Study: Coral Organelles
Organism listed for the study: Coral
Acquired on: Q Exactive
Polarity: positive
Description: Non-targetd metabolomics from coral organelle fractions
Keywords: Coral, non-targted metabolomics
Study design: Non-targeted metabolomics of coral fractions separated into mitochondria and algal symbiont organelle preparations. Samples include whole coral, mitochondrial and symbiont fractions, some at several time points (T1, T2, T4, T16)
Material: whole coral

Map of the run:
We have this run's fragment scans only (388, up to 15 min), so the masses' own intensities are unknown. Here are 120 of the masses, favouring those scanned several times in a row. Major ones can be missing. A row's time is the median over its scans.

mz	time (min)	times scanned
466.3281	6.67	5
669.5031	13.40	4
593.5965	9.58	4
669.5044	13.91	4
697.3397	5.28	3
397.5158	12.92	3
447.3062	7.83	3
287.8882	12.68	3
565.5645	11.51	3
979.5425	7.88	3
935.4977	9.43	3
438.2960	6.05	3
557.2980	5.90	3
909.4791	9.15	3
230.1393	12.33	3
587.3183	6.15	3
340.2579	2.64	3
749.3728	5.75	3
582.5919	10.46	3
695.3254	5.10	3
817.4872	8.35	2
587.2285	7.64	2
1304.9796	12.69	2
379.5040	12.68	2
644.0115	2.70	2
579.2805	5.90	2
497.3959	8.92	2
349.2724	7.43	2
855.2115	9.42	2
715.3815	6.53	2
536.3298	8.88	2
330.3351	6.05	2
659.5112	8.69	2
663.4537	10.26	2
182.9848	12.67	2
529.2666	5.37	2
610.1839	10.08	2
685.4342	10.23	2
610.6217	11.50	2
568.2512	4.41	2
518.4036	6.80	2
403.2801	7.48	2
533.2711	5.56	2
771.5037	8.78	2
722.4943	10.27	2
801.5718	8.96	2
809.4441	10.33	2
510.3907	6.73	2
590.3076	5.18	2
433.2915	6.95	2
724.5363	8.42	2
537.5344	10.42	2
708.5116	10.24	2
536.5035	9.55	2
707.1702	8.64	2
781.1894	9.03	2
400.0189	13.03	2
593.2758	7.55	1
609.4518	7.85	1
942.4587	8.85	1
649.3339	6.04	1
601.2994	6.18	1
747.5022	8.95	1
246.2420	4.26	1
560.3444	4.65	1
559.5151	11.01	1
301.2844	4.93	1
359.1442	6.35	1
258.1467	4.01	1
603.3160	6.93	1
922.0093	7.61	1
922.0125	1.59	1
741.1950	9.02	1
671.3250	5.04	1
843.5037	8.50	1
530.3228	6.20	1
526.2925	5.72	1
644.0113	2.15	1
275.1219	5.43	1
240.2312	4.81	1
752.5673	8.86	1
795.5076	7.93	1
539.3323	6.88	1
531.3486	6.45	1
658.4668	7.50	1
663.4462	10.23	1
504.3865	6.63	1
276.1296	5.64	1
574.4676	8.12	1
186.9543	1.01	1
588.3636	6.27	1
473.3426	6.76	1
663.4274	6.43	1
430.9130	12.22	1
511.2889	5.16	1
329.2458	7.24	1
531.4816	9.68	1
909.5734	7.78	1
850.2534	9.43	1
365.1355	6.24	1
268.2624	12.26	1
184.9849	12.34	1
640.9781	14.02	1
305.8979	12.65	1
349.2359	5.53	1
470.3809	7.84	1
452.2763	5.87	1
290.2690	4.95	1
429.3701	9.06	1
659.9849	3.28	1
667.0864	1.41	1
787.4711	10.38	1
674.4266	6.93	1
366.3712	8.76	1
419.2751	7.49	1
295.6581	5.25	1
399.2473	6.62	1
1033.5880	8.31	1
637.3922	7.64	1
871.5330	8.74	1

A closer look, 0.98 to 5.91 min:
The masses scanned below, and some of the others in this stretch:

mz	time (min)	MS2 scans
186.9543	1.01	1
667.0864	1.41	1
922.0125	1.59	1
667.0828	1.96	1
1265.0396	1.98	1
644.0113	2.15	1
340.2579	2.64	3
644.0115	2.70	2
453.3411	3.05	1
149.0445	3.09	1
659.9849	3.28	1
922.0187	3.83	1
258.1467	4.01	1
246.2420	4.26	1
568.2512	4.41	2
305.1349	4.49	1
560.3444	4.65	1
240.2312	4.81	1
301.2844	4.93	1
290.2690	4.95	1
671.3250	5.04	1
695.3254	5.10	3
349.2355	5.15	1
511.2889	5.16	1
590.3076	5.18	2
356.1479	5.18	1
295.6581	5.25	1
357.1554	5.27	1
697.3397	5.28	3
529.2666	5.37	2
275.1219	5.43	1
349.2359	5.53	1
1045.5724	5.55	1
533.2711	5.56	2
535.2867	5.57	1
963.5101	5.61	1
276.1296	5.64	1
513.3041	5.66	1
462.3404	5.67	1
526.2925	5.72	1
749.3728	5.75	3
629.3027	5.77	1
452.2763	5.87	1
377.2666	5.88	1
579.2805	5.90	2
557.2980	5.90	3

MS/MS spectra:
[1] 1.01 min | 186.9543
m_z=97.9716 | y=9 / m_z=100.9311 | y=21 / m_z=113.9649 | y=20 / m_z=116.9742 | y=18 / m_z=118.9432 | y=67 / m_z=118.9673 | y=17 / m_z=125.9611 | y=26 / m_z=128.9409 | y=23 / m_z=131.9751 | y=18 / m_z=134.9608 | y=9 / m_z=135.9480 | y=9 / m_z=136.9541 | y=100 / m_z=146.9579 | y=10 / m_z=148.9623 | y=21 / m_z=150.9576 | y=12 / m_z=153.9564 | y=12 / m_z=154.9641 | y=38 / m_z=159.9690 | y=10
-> Reads as inorganic or metal-containing ion. Confidence 0.80.

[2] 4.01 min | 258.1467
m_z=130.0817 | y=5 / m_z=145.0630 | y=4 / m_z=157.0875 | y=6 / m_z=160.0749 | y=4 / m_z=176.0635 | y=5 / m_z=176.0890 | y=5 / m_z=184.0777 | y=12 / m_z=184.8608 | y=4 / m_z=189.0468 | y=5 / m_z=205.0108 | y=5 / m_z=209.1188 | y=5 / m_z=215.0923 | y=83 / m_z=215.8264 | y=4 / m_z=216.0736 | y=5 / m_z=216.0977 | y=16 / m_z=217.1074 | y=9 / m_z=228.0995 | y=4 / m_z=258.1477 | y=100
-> No confident match or formula.

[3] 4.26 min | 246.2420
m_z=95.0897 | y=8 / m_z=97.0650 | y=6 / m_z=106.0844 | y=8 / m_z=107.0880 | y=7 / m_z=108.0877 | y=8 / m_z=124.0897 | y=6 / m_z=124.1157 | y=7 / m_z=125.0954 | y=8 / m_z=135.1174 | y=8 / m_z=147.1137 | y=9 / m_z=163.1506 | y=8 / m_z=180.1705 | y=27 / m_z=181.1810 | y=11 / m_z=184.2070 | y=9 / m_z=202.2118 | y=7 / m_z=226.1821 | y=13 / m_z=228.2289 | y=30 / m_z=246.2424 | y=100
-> Composition C14H32NO2+; not identified further. A better scan would help confirm this.

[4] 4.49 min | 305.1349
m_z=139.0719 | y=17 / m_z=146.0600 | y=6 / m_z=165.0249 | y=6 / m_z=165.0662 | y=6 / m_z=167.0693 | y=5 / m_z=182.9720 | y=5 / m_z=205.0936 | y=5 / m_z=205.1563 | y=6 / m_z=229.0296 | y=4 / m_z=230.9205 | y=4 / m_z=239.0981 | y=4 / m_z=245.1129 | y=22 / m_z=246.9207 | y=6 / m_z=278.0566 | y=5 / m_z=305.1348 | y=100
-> Losses from the precursor: C2H4O2 to 245.1129. Tentative formulas, best first: C12H21N2O7+ 0.11.

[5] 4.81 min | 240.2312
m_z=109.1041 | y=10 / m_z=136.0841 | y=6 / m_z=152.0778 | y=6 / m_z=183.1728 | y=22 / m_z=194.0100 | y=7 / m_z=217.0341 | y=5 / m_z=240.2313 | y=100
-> Ion formula probably C15H30NO+. A better scan would help confirm this.

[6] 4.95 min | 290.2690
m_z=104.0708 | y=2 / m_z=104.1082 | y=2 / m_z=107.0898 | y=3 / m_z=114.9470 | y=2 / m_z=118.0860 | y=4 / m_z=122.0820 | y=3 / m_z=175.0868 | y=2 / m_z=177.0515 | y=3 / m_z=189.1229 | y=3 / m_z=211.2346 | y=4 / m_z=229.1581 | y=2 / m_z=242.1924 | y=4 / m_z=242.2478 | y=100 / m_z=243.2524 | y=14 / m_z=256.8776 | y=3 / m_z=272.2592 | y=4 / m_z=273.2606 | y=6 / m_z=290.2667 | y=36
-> Composition C16H36NO3+; not identified further. A better scan would help confirm this. Confidence 0.92.
Assigned peaks: m/z 242.2478 C15H32NO+ (loss of CH4O2) | m/z 272.2592 C16H34NO2+ (loss of H2O) | m/z 290.2667 precursor

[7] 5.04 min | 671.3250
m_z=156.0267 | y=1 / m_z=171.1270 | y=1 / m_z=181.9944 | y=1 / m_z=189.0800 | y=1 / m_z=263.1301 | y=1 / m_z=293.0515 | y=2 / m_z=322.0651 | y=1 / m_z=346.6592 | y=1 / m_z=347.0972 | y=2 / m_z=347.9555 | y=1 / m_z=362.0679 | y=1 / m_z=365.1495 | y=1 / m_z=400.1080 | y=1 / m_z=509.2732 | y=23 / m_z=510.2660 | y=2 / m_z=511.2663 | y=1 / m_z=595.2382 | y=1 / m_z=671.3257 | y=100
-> Ion formula probably C31H52NaO14+. Confidence 0.81.
Assigned peaks: m/z 293.0515 C10H13O10+ | m/z 347.0972 C14H19O10+ | m/z 509.2732 C25H42NaO9+ | m/z 671.3257 precursor

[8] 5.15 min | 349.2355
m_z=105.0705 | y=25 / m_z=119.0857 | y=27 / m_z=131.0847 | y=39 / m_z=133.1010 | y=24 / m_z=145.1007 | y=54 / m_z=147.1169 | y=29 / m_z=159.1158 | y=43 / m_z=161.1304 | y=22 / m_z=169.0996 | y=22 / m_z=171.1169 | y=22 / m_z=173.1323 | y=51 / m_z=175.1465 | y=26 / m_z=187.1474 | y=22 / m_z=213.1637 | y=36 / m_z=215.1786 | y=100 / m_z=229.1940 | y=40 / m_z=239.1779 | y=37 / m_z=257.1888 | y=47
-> Low-mass fragments fit 173.1323 C13H17+, 171.1169 C13H15+, 147.1169 C11H15+, 145.1007 C11H13+, 133.1010 C10H13+, 119.0857 C9H11+, 105.0705 C8H9+.

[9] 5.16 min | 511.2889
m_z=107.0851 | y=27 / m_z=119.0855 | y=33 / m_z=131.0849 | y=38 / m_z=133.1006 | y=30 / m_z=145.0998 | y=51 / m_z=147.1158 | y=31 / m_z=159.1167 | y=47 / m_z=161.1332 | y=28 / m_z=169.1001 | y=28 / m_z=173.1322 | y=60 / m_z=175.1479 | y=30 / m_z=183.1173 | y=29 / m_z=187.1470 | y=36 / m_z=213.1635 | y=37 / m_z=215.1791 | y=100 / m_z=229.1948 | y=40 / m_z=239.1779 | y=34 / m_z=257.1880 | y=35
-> Likely the lipid MGMG 18:5 (C27H42O9, [M+H]+). Confidence 0.76.
Assigned peaks: m/z 107.0851 C8H11+ | m/z 119.0855 C9H11+ | m/z 131.0849 C10H11+ | m/z 133.1006 C10H13+ | m/z 159.1167 C12H15+ | m/z 161.1332 C12H17+ | m/z 173.1322 C13H17+ | m/z 175.1479 C13H19+ | m/z 183.1173 C14H15+ | m/z 213.1635 C16H21+ | m/z 215.1791 C16H23+ | m/z 229.1948 C17H25+

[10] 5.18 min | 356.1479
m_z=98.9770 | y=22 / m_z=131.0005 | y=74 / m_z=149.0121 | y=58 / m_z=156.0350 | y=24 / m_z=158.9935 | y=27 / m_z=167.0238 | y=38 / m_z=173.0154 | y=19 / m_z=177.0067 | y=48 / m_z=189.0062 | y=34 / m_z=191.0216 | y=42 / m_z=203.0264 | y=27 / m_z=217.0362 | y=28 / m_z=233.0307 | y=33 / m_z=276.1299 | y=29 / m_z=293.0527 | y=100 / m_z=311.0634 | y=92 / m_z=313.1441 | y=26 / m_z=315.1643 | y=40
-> No annotation.

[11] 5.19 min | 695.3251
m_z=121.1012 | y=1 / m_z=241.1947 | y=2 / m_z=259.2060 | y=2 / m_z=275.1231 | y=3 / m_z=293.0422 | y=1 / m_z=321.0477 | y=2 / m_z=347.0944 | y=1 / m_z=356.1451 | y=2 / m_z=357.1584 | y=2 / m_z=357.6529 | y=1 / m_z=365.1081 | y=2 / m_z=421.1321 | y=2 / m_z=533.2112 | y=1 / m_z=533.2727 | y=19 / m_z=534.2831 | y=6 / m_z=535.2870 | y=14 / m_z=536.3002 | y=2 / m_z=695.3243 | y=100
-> Ion formula probably C33H52NaO14+. A better scan would help confirm this. Confidence 0.78.
Assigned peaks: m/z 121.1012 C9H13+ | m/z 241.1947 C18H25+ | m/z 259.2060 C18H27O+ | m/z 347.0944 C12H20NaO10+ | m/z 365.1081 C14H21O11+ | m/z 421.1321 C15H26NaO12+ | m/z 533.2727 C27H42NaO9+ | m/z 534.2831 C29H42O9+• | m/z 535.2870 C27H44NaO9+ | m/z 536.3002 C29H44O9+• | m/z 695.3243 precursor

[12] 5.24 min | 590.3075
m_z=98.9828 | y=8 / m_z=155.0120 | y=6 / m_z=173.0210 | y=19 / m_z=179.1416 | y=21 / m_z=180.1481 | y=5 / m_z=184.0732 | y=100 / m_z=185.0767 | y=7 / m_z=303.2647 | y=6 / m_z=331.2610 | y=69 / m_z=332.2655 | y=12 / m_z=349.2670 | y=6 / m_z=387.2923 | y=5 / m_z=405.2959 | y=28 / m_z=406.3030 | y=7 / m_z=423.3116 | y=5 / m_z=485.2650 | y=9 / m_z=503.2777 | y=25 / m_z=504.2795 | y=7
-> Ion C28H49NO10P+, likely [M+H]+ of C28H48NO10P; structure open. Confidence 0.82. Class: Glycerophospholipids. A better scan would help confirm this.
Possible structures for C28H48NO10P [M+H]+ (probability): CCCCCc1oc(C=CCCCCCCCCC(=O)OCC(O)COP(=O)(O)OCC(N)C(=O)O)c(C)c1C (in silico), p=0.14 | something else, p=0.86
Assigned peaks: m/z 173.0210 C3H10O6P+ | m/z 184.0732 C5H15NO4P+ | m/z 423.3116 C25H43O5+ | m/z 485.2650 C25H42O7P+ | m/z 503.2777 C25H44O8P+ (loss of C3H5NO2)

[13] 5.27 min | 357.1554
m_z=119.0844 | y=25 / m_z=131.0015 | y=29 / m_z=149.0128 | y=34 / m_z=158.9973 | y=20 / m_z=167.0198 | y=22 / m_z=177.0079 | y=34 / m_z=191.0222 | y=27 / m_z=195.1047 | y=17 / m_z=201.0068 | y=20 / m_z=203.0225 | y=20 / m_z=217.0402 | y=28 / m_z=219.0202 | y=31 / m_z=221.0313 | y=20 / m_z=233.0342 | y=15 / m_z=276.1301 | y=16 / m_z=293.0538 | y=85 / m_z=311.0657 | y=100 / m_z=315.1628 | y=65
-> Unassigned.

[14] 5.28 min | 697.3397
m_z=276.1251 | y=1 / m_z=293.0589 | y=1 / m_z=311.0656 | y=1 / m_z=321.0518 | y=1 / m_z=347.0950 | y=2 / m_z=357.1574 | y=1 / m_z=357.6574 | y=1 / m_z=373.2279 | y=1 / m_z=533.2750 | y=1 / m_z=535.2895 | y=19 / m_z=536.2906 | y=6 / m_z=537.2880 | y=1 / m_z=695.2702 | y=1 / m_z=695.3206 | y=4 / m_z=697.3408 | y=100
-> Ion C33H54NaO14+, likely [M+Na]+ of C33H54O14; structure open. A better scan would help confirm this. Confidence 0.74.
Assigned peaks: m/z 347.0950 C12H20NaO10+ | m/z 537.2880 C23H46NaO12+ | m/z 697.3408 precursor

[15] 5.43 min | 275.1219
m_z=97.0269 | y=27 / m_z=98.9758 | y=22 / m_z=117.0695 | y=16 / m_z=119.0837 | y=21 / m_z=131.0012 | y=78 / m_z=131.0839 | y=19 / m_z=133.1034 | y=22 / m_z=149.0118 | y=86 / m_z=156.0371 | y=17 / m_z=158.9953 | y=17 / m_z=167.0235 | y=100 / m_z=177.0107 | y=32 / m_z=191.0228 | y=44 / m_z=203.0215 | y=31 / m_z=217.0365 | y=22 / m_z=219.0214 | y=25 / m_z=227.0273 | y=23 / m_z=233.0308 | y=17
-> Low-mass fragments fit 117.0695 C9H9+.

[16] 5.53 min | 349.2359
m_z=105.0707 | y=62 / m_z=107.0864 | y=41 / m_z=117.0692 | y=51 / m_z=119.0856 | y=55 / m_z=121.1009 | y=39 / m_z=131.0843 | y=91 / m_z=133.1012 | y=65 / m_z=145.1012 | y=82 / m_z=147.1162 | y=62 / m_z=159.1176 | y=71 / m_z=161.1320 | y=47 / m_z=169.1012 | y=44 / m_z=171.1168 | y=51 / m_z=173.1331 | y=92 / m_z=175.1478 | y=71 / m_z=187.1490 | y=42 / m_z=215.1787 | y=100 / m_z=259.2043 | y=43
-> Composition C21H33O4+; not identified further. Confidence 1.00.
Assigned peaks: m/z 105.0707 C8H9+ | m/z 107.0864 C8H11+ | m/z 117.0692 C9H9+ | m/z 119.0856 C9H11+ | m/z 121.1009 C9H13+ | m/z 133.1012 C10H13+ | m/z 145.1012 C11H13+ | m/z 147.1162 C11H15+ | m/z 159.1176 C12H15+ | m/z 161.1320 C12H17+ | m/z 169.1012 C13H13+ | m/z 171.1168 C13H15+ | m/z 173.1331 C13H17+ | m/z 175.1478 C13H19+ | m/z 187.1490 C14H19+ | m/z 215.1787 C16H23+

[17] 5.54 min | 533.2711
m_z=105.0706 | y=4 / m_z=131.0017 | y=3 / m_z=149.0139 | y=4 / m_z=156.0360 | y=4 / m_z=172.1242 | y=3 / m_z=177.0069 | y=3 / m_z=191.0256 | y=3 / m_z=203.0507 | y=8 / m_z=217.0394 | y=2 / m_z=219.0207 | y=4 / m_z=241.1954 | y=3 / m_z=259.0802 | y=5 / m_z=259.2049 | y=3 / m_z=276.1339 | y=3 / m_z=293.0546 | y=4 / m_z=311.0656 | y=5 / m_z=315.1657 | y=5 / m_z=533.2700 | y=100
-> Low-mass fragments fit 105.0706 C8H9+.

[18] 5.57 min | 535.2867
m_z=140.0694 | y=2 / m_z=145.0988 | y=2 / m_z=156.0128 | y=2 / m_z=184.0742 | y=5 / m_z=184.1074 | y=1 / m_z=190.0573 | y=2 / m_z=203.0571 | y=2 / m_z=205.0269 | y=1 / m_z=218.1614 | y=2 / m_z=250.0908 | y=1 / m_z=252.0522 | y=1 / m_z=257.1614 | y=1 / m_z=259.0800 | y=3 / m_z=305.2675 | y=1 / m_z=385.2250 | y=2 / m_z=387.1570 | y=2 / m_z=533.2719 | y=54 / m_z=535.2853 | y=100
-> Ion formula probably C27H44NaO9+. A better scan would help confirm this.

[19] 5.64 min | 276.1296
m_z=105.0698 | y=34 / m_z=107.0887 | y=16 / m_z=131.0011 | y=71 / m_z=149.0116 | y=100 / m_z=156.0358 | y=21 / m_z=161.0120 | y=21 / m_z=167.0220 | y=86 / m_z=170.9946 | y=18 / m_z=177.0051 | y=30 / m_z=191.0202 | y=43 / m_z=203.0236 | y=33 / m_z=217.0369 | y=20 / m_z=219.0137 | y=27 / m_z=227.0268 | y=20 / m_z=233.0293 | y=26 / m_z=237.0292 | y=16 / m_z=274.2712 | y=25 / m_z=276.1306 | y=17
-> No annotation.

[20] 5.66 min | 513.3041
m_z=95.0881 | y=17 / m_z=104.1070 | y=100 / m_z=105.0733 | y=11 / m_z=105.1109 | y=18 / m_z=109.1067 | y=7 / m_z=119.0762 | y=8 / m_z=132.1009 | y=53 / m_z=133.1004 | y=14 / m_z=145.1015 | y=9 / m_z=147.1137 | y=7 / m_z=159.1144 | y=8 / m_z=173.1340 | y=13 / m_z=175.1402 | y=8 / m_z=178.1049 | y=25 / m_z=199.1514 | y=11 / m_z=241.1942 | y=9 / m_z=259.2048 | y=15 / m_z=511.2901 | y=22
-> Low-mass fragments fit 145.1015 C11H13+, 104.1070 C5H14NO+. Commonly read as 104.1070 (choline), though other structures fit.

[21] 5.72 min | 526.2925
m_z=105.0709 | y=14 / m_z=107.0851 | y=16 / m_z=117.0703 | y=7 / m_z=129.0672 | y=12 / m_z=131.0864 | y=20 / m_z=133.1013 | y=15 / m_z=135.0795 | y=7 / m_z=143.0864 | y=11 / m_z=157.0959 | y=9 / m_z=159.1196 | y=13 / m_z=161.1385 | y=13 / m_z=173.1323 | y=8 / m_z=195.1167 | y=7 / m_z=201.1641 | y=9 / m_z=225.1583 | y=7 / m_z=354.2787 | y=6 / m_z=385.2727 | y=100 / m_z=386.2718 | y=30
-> lysophosphatidylethanolamine; LPE 22:6; C27H44NO7P; [M+H]+.
Assigned peaks: m/z 105.0709 C8H9+ | m/z 107.0851 C8H11+ | m/z 117.0703 C9H9+ | m/z 131.0864 C10H11+ | m/z 133.1013 C10H13+ | m/z 143.0864 C11H11+ | m/z 173.1323 C13H17+ | m/z 195.1167 C15H15+ | m/z 201.1641 C15H21+ | m/z 354.2787 C24H36NO+

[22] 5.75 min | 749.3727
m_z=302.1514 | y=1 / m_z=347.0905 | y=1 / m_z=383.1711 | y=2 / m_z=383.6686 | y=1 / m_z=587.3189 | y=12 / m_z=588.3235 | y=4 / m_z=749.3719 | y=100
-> Ion formula probably C37H58NaO14+.
Assigned peaks: m/z 383.1711 C19H27O8+ | m/z 587.3189 C31H48NaO9+ | m/z 749.3719 precursor

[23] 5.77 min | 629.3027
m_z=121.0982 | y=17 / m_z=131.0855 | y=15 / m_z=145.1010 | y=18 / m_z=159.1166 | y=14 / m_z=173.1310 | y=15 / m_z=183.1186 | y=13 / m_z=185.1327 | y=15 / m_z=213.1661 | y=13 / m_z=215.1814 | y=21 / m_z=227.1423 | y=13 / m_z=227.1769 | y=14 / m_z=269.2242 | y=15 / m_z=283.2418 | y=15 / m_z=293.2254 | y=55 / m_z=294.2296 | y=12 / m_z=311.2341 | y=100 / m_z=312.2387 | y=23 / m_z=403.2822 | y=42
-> Low-mass fragments fit 159.1166 C12H15+, 145.1010 C11H13+, 131.0855 C10H11+.

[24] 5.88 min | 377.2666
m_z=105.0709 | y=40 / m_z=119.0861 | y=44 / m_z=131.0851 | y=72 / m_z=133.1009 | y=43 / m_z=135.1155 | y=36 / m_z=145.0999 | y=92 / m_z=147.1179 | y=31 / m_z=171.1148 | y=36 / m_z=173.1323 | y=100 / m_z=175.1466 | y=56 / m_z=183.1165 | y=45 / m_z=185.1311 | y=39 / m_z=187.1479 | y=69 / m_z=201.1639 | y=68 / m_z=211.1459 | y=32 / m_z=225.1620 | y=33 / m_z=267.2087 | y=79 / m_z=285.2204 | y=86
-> Low-mass fragments fit 173.1323 C13H17+, 133.1009 C10H13+, 131.0851 C10H11+, 119.0861 C9H11+.

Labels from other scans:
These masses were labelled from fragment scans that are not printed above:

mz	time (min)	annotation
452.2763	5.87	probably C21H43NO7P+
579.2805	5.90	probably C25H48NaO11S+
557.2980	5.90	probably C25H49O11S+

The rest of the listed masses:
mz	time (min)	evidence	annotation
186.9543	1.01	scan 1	probably an inorganic or metal-containing ion
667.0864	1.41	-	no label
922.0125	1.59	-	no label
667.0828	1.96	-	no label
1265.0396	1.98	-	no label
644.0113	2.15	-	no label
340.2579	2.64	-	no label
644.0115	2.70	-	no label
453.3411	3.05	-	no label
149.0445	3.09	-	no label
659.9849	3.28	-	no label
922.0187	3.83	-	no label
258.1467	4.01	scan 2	no label
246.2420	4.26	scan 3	probably C14H32NO2+
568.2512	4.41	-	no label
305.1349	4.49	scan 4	no label
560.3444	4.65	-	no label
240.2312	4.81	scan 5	tentatively C15H30NO+
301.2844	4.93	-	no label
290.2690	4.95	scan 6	probably C16H36NO3+
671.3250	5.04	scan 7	tentatively C31H52NaO14+
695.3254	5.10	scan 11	tentatively C33H52NaO14+
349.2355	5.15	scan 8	no label
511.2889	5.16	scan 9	likely MGMG 18:5, C27H42O9 [M+H]+
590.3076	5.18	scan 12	probably C28H48NO10P [M+H]+
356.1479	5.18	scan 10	no label
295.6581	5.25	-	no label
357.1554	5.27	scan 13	no label
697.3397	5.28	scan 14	probably C33H54O14 [M+Na]+
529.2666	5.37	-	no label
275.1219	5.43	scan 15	no label
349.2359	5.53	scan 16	C21H33O4+
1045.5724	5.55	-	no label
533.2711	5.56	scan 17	no label
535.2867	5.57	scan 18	tentatively C27H44NaO9+
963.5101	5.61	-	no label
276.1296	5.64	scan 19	no label
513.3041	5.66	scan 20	no label
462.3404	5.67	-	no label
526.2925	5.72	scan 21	LPE 22:6, C27H44NO7P [M+H]+
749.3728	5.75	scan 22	tentatively C37H58NaO14+
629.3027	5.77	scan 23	no label
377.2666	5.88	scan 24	no label